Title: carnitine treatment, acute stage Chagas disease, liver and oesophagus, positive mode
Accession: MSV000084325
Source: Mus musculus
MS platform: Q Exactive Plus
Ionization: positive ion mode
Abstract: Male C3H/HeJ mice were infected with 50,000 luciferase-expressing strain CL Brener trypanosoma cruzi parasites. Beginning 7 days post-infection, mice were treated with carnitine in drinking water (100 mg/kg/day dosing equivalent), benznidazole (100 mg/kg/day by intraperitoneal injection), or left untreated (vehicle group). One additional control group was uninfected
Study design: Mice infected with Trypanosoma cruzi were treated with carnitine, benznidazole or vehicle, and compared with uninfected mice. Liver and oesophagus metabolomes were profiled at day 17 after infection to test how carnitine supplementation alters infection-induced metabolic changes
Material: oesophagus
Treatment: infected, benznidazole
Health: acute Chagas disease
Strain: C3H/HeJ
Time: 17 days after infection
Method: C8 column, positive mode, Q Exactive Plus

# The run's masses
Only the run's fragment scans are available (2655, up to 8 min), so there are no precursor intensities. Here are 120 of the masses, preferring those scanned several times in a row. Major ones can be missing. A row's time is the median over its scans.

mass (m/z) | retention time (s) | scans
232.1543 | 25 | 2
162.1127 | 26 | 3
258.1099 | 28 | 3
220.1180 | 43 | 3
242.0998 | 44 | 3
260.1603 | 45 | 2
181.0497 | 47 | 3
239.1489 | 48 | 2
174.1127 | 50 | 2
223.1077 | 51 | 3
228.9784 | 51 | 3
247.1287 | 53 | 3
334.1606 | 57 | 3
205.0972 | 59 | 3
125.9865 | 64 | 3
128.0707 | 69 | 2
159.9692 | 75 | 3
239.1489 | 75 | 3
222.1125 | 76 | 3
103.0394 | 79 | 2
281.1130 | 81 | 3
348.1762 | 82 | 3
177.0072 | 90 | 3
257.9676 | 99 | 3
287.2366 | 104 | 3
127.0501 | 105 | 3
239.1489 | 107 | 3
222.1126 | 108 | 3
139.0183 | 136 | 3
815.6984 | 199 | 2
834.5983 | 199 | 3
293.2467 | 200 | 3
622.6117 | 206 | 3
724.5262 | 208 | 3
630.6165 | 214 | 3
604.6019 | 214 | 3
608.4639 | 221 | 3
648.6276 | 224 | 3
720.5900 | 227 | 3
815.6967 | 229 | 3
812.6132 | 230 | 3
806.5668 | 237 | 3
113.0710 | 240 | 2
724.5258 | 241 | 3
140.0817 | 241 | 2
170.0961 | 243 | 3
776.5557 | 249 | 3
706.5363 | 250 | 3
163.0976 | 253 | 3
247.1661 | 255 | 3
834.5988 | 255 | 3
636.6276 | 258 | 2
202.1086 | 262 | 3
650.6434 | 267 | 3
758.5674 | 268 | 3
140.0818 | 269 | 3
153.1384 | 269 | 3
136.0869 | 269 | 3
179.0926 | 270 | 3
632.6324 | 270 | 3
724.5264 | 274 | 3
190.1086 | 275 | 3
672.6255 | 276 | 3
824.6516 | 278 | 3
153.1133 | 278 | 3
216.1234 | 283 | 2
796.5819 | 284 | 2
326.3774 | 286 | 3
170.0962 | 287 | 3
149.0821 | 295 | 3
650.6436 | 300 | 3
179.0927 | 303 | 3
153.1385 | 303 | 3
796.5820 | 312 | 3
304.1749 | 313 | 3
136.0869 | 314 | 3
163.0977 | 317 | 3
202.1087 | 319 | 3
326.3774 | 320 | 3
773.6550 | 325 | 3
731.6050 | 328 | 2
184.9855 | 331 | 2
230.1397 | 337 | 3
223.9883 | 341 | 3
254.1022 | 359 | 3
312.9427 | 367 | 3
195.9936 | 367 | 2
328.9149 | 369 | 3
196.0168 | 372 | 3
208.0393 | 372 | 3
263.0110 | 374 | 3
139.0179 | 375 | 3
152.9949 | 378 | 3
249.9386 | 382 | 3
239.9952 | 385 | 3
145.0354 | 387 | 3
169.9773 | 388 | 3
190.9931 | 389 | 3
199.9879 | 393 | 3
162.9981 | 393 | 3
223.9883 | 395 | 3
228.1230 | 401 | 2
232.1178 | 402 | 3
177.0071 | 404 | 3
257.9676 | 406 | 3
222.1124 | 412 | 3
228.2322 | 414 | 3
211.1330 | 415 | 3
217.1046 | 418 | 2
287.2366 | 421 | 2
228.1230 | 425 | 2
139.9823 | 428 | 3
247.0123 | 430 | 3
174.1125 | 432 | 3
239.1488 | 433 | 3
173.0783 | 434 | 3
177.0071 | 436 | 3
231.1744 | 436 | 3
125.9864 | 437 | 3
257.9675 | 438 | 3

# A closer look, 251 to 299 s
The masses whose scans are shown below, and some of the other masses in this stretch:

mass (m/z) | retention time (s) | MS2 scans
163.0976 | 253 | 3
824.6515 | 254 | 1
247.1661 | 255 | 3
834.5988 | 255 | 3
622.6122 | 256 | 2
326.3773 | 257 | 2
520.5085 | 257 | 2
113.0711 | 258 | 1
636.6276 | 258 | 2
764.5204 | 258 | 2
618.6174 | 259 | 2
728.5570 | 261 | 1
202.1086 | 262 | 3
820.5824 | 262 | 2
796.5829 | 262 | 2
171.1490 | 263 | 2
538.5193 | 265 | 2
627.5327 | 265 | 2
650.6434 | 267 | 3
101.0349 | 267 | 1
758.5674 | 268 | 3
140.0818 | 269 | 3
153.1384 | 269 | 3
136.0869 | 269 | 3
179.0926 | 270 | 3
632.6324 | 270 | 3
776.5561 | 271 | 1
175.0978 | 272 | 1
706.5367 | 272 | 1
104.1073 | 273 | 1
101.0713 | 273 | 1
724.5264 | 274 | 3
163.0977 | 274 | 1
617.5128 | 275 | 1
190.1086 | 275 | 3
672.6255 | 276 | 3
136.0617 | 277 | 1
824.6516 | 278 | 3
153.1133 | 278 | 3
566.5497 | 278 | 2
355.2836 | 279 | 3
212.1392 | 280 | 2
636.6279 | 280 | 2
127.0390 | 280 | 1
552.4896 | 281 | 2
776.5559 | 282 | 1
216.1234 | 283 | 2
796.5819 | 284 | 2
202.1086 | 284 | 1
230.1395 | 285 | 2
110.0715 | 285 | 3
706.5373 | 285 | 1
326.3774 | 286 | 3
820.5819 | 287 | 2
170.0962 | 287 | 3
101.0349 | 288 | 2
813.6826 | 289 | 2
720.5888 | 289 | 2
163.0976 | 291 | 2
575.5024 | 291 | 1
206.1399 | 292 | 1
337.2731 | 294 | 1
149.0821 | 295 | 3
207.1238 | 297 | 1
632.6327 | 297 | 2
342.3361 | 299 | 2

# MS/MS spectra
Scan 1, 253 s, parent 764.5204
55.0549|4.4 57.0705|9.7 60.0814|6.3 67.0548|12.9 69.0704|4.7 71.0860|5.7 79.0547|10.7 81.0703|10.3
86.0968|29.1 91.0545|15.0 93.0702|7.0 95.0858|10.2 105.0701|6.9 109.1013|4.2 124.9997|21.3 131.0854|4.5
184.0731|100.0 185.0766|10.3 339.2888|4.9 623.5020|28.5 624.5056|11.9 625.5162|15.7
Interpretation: Best ion formula, uncertain: C43H75NO8P+. (p = 0.76). Likely class: Glycerophospholipids.
Peaks:
- 55.0549 C4H7+
- 57.0705 C4H9+
- 60.0814 C3H10N+
- 67.0548 C5H7+
- 69.0704 C5H9+
- 71.0860 C5H11+
- 79.0547 C6H7+
- 81.0703 C6H9+
- 86.0968 C5H12N+
- 91.0545 C7H7+
- 93.0702 C7H9+
- 95.0858 C7H11+
- 105.0701 C8H9+
- 109.1013 C8H13+
- 124.9997 C2H6O4P+
- 131.0854 C10H11+
- 184.0731 C5H15NO4P+
- 339.2888 C21H39O3+

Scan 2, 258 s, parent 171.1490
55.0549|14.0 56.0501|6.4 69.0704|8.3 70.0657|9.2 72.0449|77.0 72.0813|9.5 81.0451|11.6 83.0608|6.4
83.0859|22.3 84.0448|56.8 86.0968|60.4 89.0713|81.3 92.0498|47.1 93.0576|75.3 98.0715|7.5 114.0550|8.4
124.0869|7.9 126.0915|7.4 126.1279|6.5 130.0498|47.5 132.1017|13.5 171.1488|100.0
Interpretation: Ion C9H19N2O+, likely [M+H]+ of C9H18N2O; structure open. (p = 0.87).
Peaks:
- 55.0549 C4H7+
- 56.0501 C3H6N+
- 69.0704 C5H9+
- 70.0657 C4H8N+
- 72.0449 C3H6NO+ (C6H13N lost)
- 72.0813 C4H10N+ (C5H9NO lost)
- 81.0451 C4H5N2+
- 83.0608 C4H7N2+ (C5H12O lost)
- 83.0859 C6H11+ (C3H8N2O lost)
- 84.0448 C4H6NO+ (C5H13N lost)
- 86.0968 C5H12N+ (C4H7NO lost)
- 89.0713 C3H9N2O+ (C6H10 lost)
- 92.0498 C6H6N+
- 93.0576 C6H7N+•
- 126.0915 C7H12NO+ (C2H7N lost)
- 126.1279 C8H16N+ (CH3NO lost)
- 171.1488 C9H19N2O+ precursor
Candidates for C9H18N2O [M+H]+, with the chance of each:
- 3-Cyclohexyl-1,1-dimethylurea, CN(C)C(=O)NC1CCCCC1 (0.35)
- none of these (0.65)

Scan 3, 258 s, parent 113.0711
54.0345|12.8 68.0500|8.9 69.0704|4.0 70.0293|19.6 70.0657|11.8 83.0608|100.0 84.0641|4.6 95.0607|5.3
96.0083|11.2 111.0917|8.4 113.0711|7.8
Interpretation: Ion C5H9N2O+, likely [M+H]+ of C5H8N2O; structure open. (p = 0.87).
Peaks:
- 54.0345 C3H4N+ (C2H5NO lost)
- 68.0500 C4H6N+ (CH3NO lost)
- 70.0293 C3H4NO+ (C2H5N lost)
- 70.0657 C4H8N+ (HNCO lost)
- 83.0608 C4H7N2+ (CH2O lost)
- 95.0607 C5H7N2+ (H2O lost)
- 113.0711 C5H9N2O+ precursor

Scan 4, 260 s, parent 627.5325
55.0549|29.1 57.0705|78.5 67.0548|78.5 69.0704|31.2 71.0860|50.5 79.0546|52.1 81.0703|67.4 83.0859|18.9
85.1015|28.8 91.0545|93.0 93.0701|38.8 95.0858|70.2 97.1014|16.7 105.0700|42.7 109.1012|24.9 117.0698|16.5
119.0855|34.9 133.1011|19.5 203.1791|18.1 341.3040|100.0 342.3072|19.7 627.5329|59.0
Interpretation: Best ion formula, uncertain: C41H71O4+. (p = 0.51).
Peaks:
- 55.0549 C4H7+
- 57.0705 C4H9+
- 67.0548 C5H7+
- 69.0704 C5H9+
- 71.0860 C5H11+
- 79.0546 C6H7+
- 81.0703 C6H9+
- 83.0859 C6H11+
- 85.1015 C6H13+
- 91.0545 C7H7+
- 93.0701 C7H9+
- 95.0858 C7H11+
- 97.1014 C7H13+
- 105.0700 C8H9+
- 109.1012 C8H13+
- 117.0698 C9H9+
- 119.0855 C9H11+
- 133.1011 C10H13+
- 203.1791 C15H23+
- 341.3040 C21H41O3+
- 627.5329 C41H71O4+ precursor

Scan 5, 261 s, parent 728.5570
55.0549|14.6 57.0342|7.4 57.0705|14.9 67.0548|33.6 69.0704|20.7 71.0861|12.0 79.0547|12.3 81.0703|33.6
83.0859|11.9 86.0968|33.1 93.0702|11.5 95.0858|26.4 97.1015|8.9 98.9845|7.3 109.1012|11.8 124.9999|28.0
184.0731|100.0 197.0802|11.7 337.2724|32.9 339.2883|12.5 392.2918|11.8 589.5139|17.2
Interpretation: Best ion formula, uncertain: C41H79NO7P+. This scan alone may not settle the call. (p = 0.80).
Peaks:
- 55.0549 C4H7+
- 57.0342 C3H5O+
- 57.0705 C4H9+
- 67.0548 C5H7+
- 69.0704 C5H9+
- 71.0861 C5H11+
- 79.0547 C6H7+
- 81.0703 C6H9+
- 83.0859 C6H11+
- 86.0968 C5H12N+
- 93.0702 C7H9+
- 95.0858 C7H11+
- 97.1015 C7H13+
- 98.9845 H4O4P+
- 109.1012 C8H13+
- 124.9999 C2H6O4P+
- 184.0731 C5H15NO4P+
- 197.0802 C10H13O4+
- 337.2724 C21H37O3+
- 339.2883 C21H39O3+
- 392.2918 C20H43NO4P+

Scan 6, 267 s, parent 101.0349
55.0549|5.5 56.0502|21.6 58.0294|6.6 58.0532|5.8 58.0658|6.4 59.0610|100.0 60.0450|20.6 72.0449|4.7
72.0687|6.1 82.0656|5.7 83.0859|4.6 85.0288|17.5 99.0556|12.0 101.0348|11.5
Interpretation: Ion C3H5N2O2+, likely [M+H]+ of C3H4N2O2; structure open. Some main peaks are unassigned, so the spectrum may be mixed.

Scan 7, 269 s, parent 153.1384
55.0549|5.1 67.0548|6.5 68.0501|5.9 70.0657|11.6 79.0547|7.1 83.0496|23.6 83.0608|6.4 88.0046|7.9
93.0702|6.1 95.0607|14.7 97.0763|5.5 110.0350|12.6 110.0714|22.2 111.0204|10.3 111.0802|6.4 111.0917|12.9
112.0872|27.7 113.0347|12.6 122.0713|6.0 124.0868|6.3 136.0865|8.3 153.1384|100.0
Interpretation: Composition C9H17N2+; not identified further. This scan alone may not settle the call.

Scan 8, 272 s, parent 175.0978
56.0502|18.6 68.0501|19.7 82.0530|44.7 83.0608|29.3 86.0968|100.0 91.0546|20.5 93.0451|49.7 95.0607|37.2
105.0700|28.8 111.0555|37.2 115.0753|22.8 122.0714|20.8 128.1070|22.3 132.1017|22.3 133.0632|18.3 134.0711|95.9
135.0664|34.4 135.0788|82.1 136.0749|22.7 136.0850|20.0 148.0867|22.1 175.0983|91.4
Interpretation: Composition C9H11N4+; not identified further. (p = 0.99).
Peaks:
- 56.0502 C3H6N+
- 68.0501 C4H6N+
- 83.0608 C4H7N2+ (C5H4N2 lost)
- 91.0546 C7H7+ (C2H4N4 lost)
- 93.0451 C5H5N2+ (C4H6N2 lost)
- 95.0607 C5H7N2+ (C4H4N2 lost)
- 122.0714 C6H8N3+ (C3H3N lost)
- 133.0632 C7H7N3+•
- 134.0711 C7H8N3+ (C2H3N lost)
- 135.0664 C6H7N4+ (C3H4 lost)
- 135.0788 C7H9N3+•
- 148.0867 C8H10N3+ (HCN lost)
- 175.0983 C9H11N4+ precursor

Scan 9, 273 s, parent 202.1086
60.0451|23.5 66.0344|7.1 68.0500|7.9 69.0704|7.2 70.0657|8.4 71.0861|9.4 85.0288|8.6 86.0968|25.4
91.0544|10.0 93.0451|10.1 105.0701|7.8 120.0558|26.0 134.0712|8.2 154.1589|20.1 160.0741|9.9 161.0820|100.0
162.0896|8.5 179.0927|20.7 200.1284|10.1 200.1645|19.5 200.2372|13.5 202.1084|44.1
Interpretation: Composition C10H12N5+; not identified further. This scan alone may not settle the call. (p = 0.95).
Peaks:
- 66.0344 C4H4N+
- 68.0500 C4H6N+
- 69.0704 C5H9+
- 70.0657 C4H8N+
- 91.0544 C7H7+
- 93.0451 C5H5N2+
- 120.0558 C6H6N3+ (C4H6N2 lost)
- 134.0712 C7H8N3+ (C3H4N2 lost)
- 161.0820 C8H9N4+ (C2H3N lost)
- 202.1084 C10H12N5+ precursor

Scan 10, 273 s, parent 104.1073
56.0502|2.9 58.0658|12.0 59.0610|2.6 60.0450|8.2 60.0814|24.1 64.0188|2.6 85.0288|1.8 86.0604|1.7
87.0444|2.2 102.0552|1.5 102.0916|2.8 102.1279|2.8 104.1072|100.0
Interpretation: Best ion formula, uncertain: C5H14NO+. Possibly formed in the source. (p = 0.83).
Peaks:
- 56.0502 C3H6N+
- 58.0658 C3H8N+ (C2H6O lost)
- 60.0450 C2H6NO+ (C3H8 lost)
- 60.0814 C3H10N+ (C2H4O lost)
- 104.1072 C5H14NO+ precursor

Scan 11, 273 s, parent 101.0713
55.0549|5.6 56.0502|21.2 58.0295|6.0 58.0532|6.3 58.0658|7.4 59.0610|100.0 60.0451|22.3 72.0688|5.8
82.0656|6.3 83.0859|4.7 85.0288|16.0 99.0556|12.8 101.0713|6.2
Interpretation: Ion C4H9N2O+, likely [M+H]+ of C4H8N2O; structure open. (p = 0.81).
Peaks:
- 56.0502 C3H6N+ (CH3NO lost)
- 58.0295 C2H4NO+ (C2H5N lost)
- 58.0658 C3H8N+ (HNCO lost)
- 59.0610 C2H7N2+ (C2H2O lost)
- 60.0451 C2H6NO+ (C2H3N lost)
- 101.0713 C4H9N2O+ precursor

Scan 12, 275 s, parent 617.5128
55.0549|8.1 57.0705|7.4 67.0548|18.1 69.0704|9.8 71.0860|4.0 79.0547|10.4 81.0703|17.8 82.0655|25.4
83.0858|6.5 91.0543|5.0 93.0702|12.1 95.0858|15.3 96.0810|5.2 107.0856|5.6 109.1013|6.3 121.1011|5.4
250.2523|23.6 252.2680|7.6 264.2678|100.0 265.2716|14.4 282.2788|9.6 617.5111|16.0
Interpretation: Best ion formula, uncertain: C39H69O5+. Some main peaks are unassigned, so the spectrum may be mixed.

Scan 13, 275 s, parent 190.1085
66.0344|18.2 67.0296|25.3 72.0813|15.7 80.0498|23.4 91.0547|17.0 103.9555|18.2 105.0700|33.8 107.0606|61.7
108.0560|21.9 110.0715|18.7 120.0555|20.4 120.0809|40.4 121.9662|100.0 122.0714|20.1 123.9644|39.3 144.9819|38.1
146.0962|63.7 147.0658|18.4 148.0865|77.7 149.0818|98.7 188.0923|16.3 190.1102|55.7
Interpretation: Composition C9H12N5+; not identified further. (p = 0.92).
Peaks:
- 66.0344 C4H4N+
- 67.0296 C3H3N2+
- 80.0498 C5H6N+
- 107.0606 C6H7N2+ (C3H5N3 lost)
- 108.0560 C5H6N3+ (C4H6N2 lost)
- 110.0715 C5H8N3+ (C4H4N2 lost)
- 120.0555 C6H6N3+ (C3H6N2 lost)
- 122.0714 C6H8N3+ (C3H4N2 lost)
- 147.0658 C7H7N4+ (C2H5N lost)
- 148.0865 C8H10N3+ (CH2N2 lost)
- 149.0818 C7H9N4+ (C2H3N lost)
- 190.1102 C9H12N5+ precursor

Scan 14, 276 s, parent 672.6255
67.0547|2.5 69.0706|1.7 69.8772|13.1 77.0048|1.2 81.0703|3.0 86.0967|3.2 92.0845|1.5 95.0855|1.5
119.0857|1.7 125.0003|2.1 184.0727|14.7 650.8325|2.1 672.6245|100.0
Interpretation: By mass alone: 119.0857 C9H11+, 95.0855 C7H11+, 86.0967 C5H12N+, 81.0703 C6H9+, 69.0706 C5H9+, 67.0547 C5H7+.

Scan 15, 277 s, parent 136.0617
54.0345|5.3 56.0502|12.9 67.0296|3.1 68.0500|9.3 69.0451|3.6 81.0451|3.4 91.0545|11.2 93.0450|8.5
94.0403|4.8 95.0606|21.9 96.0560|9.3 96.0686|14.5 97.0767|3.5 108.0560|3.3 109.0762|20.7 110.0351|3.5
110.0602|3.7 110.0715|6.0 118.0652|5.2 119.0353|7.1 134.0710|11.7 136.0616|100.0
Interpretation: Composition C5H6N5+; not identified further.

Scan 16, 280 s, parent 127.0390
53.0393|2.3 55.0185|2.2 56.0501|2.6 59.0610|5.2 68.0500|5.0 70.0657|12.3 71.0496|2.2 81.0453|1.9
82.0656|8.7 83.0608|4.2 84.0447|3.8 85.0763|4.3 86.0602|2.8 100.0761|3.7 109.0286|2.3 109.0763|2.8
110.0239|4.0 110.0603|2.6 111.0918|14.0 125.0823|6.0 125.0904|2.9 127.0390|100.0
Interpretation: Mass differences fit H2O to 109.0286, C2H2O3 to 53.0393. By mass alone: 81.0453 C4H5N2+, 71.0496 C4H7O+, 55.0185 C3H3O+, 53.0393 C4H5+.

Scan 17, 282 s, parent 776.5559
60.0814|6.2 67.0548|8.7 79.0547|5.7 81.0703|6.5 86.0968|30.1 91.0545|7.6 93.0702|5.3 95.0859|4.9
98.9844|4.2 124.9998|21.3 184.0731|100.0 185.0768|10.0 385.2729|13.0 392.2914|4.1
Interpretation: Best ion formula, uncertain: C45H79NO7P+. (p = 0.85). Likely class: Glycerophospholipids.
Peaks:
- 60.0814 C3H10N+
- 67.0548 C5H7+
- 79.0547 C6H7+
- 81.0703 C6H9+
- 86.0968 C5H12N+
- 91.0545 C7H7+
- 93.0702 C7H9+
- 95.0859 C7H11+
- 98.9844 H4O4P+
- 124.9998 C2H6O4P+
- 184.0731 C5H15NO4P+
- 392.2914 C20H43NO4P+

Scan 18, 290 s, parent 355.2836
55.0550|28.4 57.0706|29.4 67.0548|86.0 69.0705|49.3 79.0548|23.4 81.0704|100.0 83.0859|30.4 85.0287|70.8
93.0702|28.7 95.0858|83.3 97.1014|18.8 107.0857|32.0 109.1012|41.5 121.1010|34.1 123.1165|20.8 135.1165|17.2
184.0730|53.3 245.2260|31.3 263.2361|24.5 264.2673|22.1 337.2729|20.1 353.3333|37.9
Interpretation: Mass differences fit H2O to 337.2729. By mass alone: 135.1165 C10H15+, 123.1165 C9H15+, 121.1010 C9H13+, 109.1012 C8H13+, 107.0857 C8H11+, 97.1014 C7H13+, 95.0858 C7H11+, 93.0702 C7H9+, 85.0287 C4H5O2+, 83.0859 C6H11+, 81.0704 C6H9+, 79.0548 C6H7+, 69.0705 C5H9+, 67.0548 C5H7+, 57.0706 C4H9+, 55.0550 C4H7+.

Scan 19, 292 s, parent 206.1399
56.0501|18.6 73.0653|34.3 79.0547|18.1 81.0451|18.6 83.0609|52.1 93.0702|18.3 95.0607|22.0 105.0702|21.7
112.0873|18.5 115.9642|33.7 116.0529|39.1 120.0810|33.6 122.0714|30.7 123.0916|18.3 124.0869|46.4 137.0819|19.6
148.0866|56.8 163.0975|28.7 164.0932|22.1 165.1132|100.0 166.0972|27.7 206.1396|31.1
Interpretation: Best ion formula, uncertain: C10H16N5+. This scan alone may not settle the call. (p = 0.85).
Peaks:
- 56.0501 C3H6N+
- 79.0547 C6H7+
- 81.0451 C4H5N2+
- 83.0609 C4H7N2+
- 93.0702 C7H9+
- 95.0607 C5H7N2+
- 112.0873 C5H10N3+ (C5H6N2 lost)
- 120.0810 C8H10N+ (C2H6N4 lost)
- 122.0714 C6H8N3+ (C4H8N2 lost)
- 123.0916 C7H11N2+ (C3H5N3 lost)
- 124.0869 C6H10N3+ (C4H6N2 lost)
- 137.0819 C6H9N4+ (C4H7N lost)
- 148.0866 C8H10N3+ (C2H6N2 lost)
- 163.0975 C8H11N4+ (C2H5N lost)
- 164.0932 C7H10N5+ (C3H6 lost)
- 165.1132 C8H13N4+ (C2H3N lost)
- 206.1396 C10H16N5+ precursor

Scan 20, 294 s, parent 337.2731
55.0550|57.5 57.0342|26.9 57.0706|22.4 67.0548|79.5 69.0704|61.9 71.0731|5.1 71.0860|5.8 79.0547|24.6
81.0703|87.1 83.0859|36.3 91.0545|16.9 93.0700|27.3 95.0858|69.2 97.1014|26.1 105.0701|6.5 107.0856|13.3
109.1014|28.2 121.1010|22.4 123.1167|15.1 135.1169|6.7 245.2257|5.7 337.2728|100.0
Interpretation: Composition C21H37O3+; not identified further. (p = 1.00).
Peaks:
- 55.0550 C4H7+
- 57.0342 C3H5O+
- 57.0706 C4H9+
- 67.0548 C5H7+
- 69.0704 C5H9+
- 71.0860 C5H11+
- 79.0547 C6H7+
- 81.0703 C6H9+
- 83.0859 C6H11+
- 91.0545 C7H7+
- 93.0700 C7H9+
- 95.0858 C7H11+
- 97.1014 C7H13+
- 105.0701 C8H9+
- 107.0856 C8H11+
- 109.1014 C8H13+
- 121.1010 C9H13+
- 123.1167 C9H15+
- 135.1169 C10H15+
- 245.2257 C18H29+ (C3H8O3 lost)
- 337.2728 C21H37O3+ precursor

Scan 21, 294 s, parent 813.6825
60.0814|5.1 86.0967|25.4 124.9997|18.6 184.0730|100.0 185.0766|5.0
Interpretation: Fragments are those of a sphingomyelin. Mass fits SM 42:2;O2, C47H93N2O6P, as [M+H]+.
Peaks:
- 60.0814 C3H10N+
- 86.0967 C5H12N+
- 124.9997 C2H6O4P+
- 184.0730 C5H15NO4P+

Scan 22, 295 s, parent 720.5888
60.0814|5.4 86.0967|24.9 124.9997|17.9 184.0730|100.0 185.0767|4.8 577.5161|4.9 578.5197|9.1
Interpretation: ether phosphatidylcholine; PC O-32:0; C40H82NO7P; [M+H]+. Only the total of carbons and double bonds is known.
Peaks:
- 60.0814 C3H10N+
- 86.0967 C5H12N+
- 124.9997 C2H6O4P+
- 184.0730 C5H15NO4P+

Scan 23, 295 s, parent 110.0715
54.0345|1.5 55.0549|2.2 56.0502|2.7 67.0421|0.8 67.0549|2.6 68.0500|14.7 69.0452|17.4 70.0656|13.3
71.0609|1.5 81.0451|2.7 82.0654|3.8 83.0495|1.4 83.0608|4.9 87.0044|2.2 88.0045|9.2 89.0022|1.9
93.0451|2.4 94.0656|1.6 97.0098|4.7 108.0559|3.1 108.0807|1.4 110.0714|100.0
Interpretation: Composition C5H8N3+; not identified further. (p = 1.00).
Peaks:
- 54.0345 C3H4N+ (C2H4N2 lost)
- 55.0549 C4H7+ (CHN3 lost)
- 56.0502 C3H6N+ (C2H2N2 lost)
- 68.0500 C4H6N+ (CH2N2 lost)
- 69.0452 C3H5N2+ (C2H3N lost)
- 70.0656 C4H8N+ (CN2 lost)
- 71.0609 C3H7N2+ (C2HN lost)
- 81.0451 C4H5N2+ (CH3N lost)
- 83.0608 C4H7N2+ (HCN lost)
- 93.0451 C5H5N2+ (NH3 lost)
- 110.0714 C5H8N3+ precursor

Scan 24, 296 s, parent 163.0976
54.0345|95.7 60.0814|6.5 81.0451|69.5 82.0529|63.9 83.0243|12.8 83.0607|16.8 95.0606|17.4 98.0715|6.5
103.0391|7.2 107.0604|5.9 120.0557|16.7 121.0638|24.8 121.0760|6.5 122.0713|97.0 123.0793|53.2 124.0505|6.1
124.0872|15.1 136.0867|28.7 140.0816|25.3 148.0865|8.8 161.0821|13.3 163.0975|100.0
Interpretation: Composition C8H11N4+; not identified further. (p = 1.00).
Peaks:
- 54.0345 C3H4N+
- 81.0451 C4H5N2+ (C4H6N2 lost)
- 83.0607 C4H7N2+ (C4H4N2 lost)
- 95.0606 C5H7N2+ (C3H4N2 lost)
- 98.0715 C4H8N3+ (C4H3N lost)
- 107.0604 C6H7N2+ (C2H4N2 lost)
- 120.0557 C6H6N3+ (C2H5N lost)
- 121.0638 C6H7N3+•
- 121.0760 C7H9N2+ (CH2N2 lost)
- 122.0713 C6H8N3+ (C2H3N lost)
- 123.0793 C6H9N3+•
- 124.0872 C6H10N3+ (C2HN lost)
- 136.0867 C7H10N3+ (HCN lost)
- 163.0975 C8H11N4+ precursor

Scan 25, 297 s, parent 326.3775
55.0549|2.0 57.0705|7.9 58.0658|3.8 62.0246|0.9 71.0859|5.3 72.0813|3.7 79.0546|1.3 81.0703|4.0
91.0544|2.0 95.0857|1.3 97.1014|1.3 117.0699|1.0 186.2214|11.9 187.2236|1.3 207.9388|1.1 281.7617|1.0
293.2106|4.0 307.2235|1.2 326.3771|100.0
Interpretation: Composition C22H48N+; not identified further. (p = 1.00). Likely class: Organonitrogen compounds.
Peaks:
- 55.0549 C4H7+
- 57.0705 C4H9+
- 58.0658 C3H8N+
- 71.0859 C5H11+
- 72.0813 C4H10N+
- 97.1014 C7H13+
- 186.2214 C12H28N+
- 326.3771 C22H48N+ precursor

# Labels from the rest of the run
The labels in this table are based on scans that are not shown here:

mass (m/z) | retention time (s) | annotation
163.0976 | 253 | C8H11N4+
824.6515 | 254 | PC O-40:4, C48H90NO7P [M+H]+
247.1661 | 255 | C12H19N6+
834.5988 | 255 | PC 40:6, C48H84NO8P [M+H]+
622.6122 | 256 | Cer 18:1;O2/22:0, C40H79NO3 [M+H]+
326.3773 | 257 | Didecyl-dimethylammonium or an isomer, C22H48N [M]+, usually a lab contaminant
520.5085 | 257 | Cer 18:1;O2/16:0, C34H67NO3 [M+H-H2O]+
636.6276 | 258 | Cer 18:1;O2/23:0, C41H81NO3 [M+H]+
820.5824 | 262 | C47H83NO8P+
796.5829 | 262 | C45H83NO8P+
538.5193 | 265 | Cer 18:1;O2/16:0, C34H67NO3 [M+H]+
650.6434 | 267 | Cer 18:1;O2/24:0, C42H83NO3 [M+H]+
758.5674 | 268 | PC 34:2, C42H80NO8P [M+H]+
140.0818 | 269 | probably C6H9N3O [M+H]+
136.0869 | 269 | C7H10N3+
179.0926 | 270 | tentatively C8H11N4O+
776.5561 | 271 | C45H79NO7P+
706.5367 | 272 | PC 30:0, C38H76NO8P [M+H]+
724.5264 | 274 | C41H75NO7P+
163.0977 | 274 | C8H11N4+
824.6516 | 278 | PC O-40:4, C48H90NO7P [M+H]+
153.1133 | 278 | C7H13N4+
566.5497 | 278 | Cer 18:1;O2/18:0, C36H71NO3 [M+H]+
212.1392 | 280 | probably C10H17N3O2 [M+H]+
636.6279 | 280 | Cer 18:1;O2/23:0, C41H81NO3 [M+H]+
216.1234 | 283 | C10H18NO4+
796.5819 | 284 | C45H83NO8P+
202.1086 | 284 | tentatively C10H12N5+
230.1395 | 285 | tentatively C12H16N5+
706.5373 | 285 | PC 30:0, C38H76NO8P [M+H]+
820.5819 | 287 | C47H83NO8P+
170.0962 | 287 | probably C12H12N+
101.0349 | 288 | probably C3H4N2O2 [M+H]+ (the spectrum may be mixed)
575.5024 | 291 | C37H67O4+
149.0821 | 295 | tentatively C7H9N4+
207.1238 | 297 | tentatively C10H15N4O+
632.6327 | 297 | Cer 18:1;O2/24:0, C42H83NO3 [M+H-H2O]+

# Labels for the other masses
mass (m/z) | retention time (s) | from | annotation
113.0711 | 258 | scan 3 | probably C5H8N2O [M+H]+
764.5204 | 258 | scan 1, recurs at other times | tentatively C43H75NO8P+ (perhaps background, or a peak's tail)
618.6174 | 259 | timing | probably [M+H-H2O]+ of the molecule that gives 636.6276 (Cer 18:1;O2/23:0)
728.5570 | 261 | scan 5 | tentatively C41H79NO7P+
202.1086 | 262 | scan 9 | probably C10H12N5+
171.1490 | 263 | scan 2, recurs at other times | probably C9H18N2O [M+H]+ (perhaps background, or a peak's tail)
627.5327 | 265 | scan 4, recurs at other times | tentatively C41H71O4+ (perhaps background, or a peak's tail)
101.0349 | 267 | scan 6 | probably C3H4N2O2 [M+H]+ (the spectrum may be mixed)
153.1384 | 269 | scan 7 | probably C9H17N2+
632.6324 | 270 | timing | probably [M+H-H2O]+ of the molecule that gives 650.6434 (Cer 18:1;O2/24:0)
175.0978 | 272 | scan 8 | C9H11N4+
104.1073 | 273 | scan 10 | tentatively C5H14NO+
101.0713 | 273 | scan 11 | probably C4H8N2O [M+H]+
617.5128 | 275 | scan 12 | tentatively C39H69O5+ (the spectrum may be mixed)
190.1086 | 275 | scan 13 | C9H12N5+
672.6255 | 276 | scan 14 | unlabelled
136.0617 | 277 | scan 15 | probably C5H6N5+
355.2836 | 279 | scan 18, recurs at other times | unlabelled (perhaps background, or a peak's tail)
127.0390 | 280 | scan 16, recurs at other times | unlabelled (perhaps background, or a peak's tail)
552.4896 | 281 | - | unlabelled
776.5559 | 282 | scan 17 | tentatively C45H79NO7P+
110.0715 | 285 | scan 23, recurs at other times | C5H8N3+ (perhaps background, or a peak's tail)
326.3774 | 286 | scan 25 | C22H48N+
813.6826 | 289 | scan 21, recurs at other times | SM 42:2;O2, C47H93N2O6P [M+H]+ (perhaps background, or a peak's tail)
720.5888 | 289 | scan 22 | PC O-32:0, C40H82NO7P [M+H]+
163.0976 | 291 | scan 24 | C8H11N4+
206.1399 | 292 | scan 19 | tentatively C10H16N5+
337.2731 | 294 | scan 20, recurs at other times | C21H37O3+ (perhaps background, or a peak's tail)
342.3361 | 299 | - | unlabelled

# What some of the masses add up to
- At 258 s, 2 masses probably come from one molecule, Cer 18:1;O2/23:0 (C41H81NO3): 636.6276 [M+H]+ and 618.6174 [M+H-H2O]+.
- At 267 s, 2 masses probably come from one molecule, Cer 18:1;O2/24:0 (C42H83NO3): 650.6434 [M+H]+ and 632.6324 [M+H-H2O]+.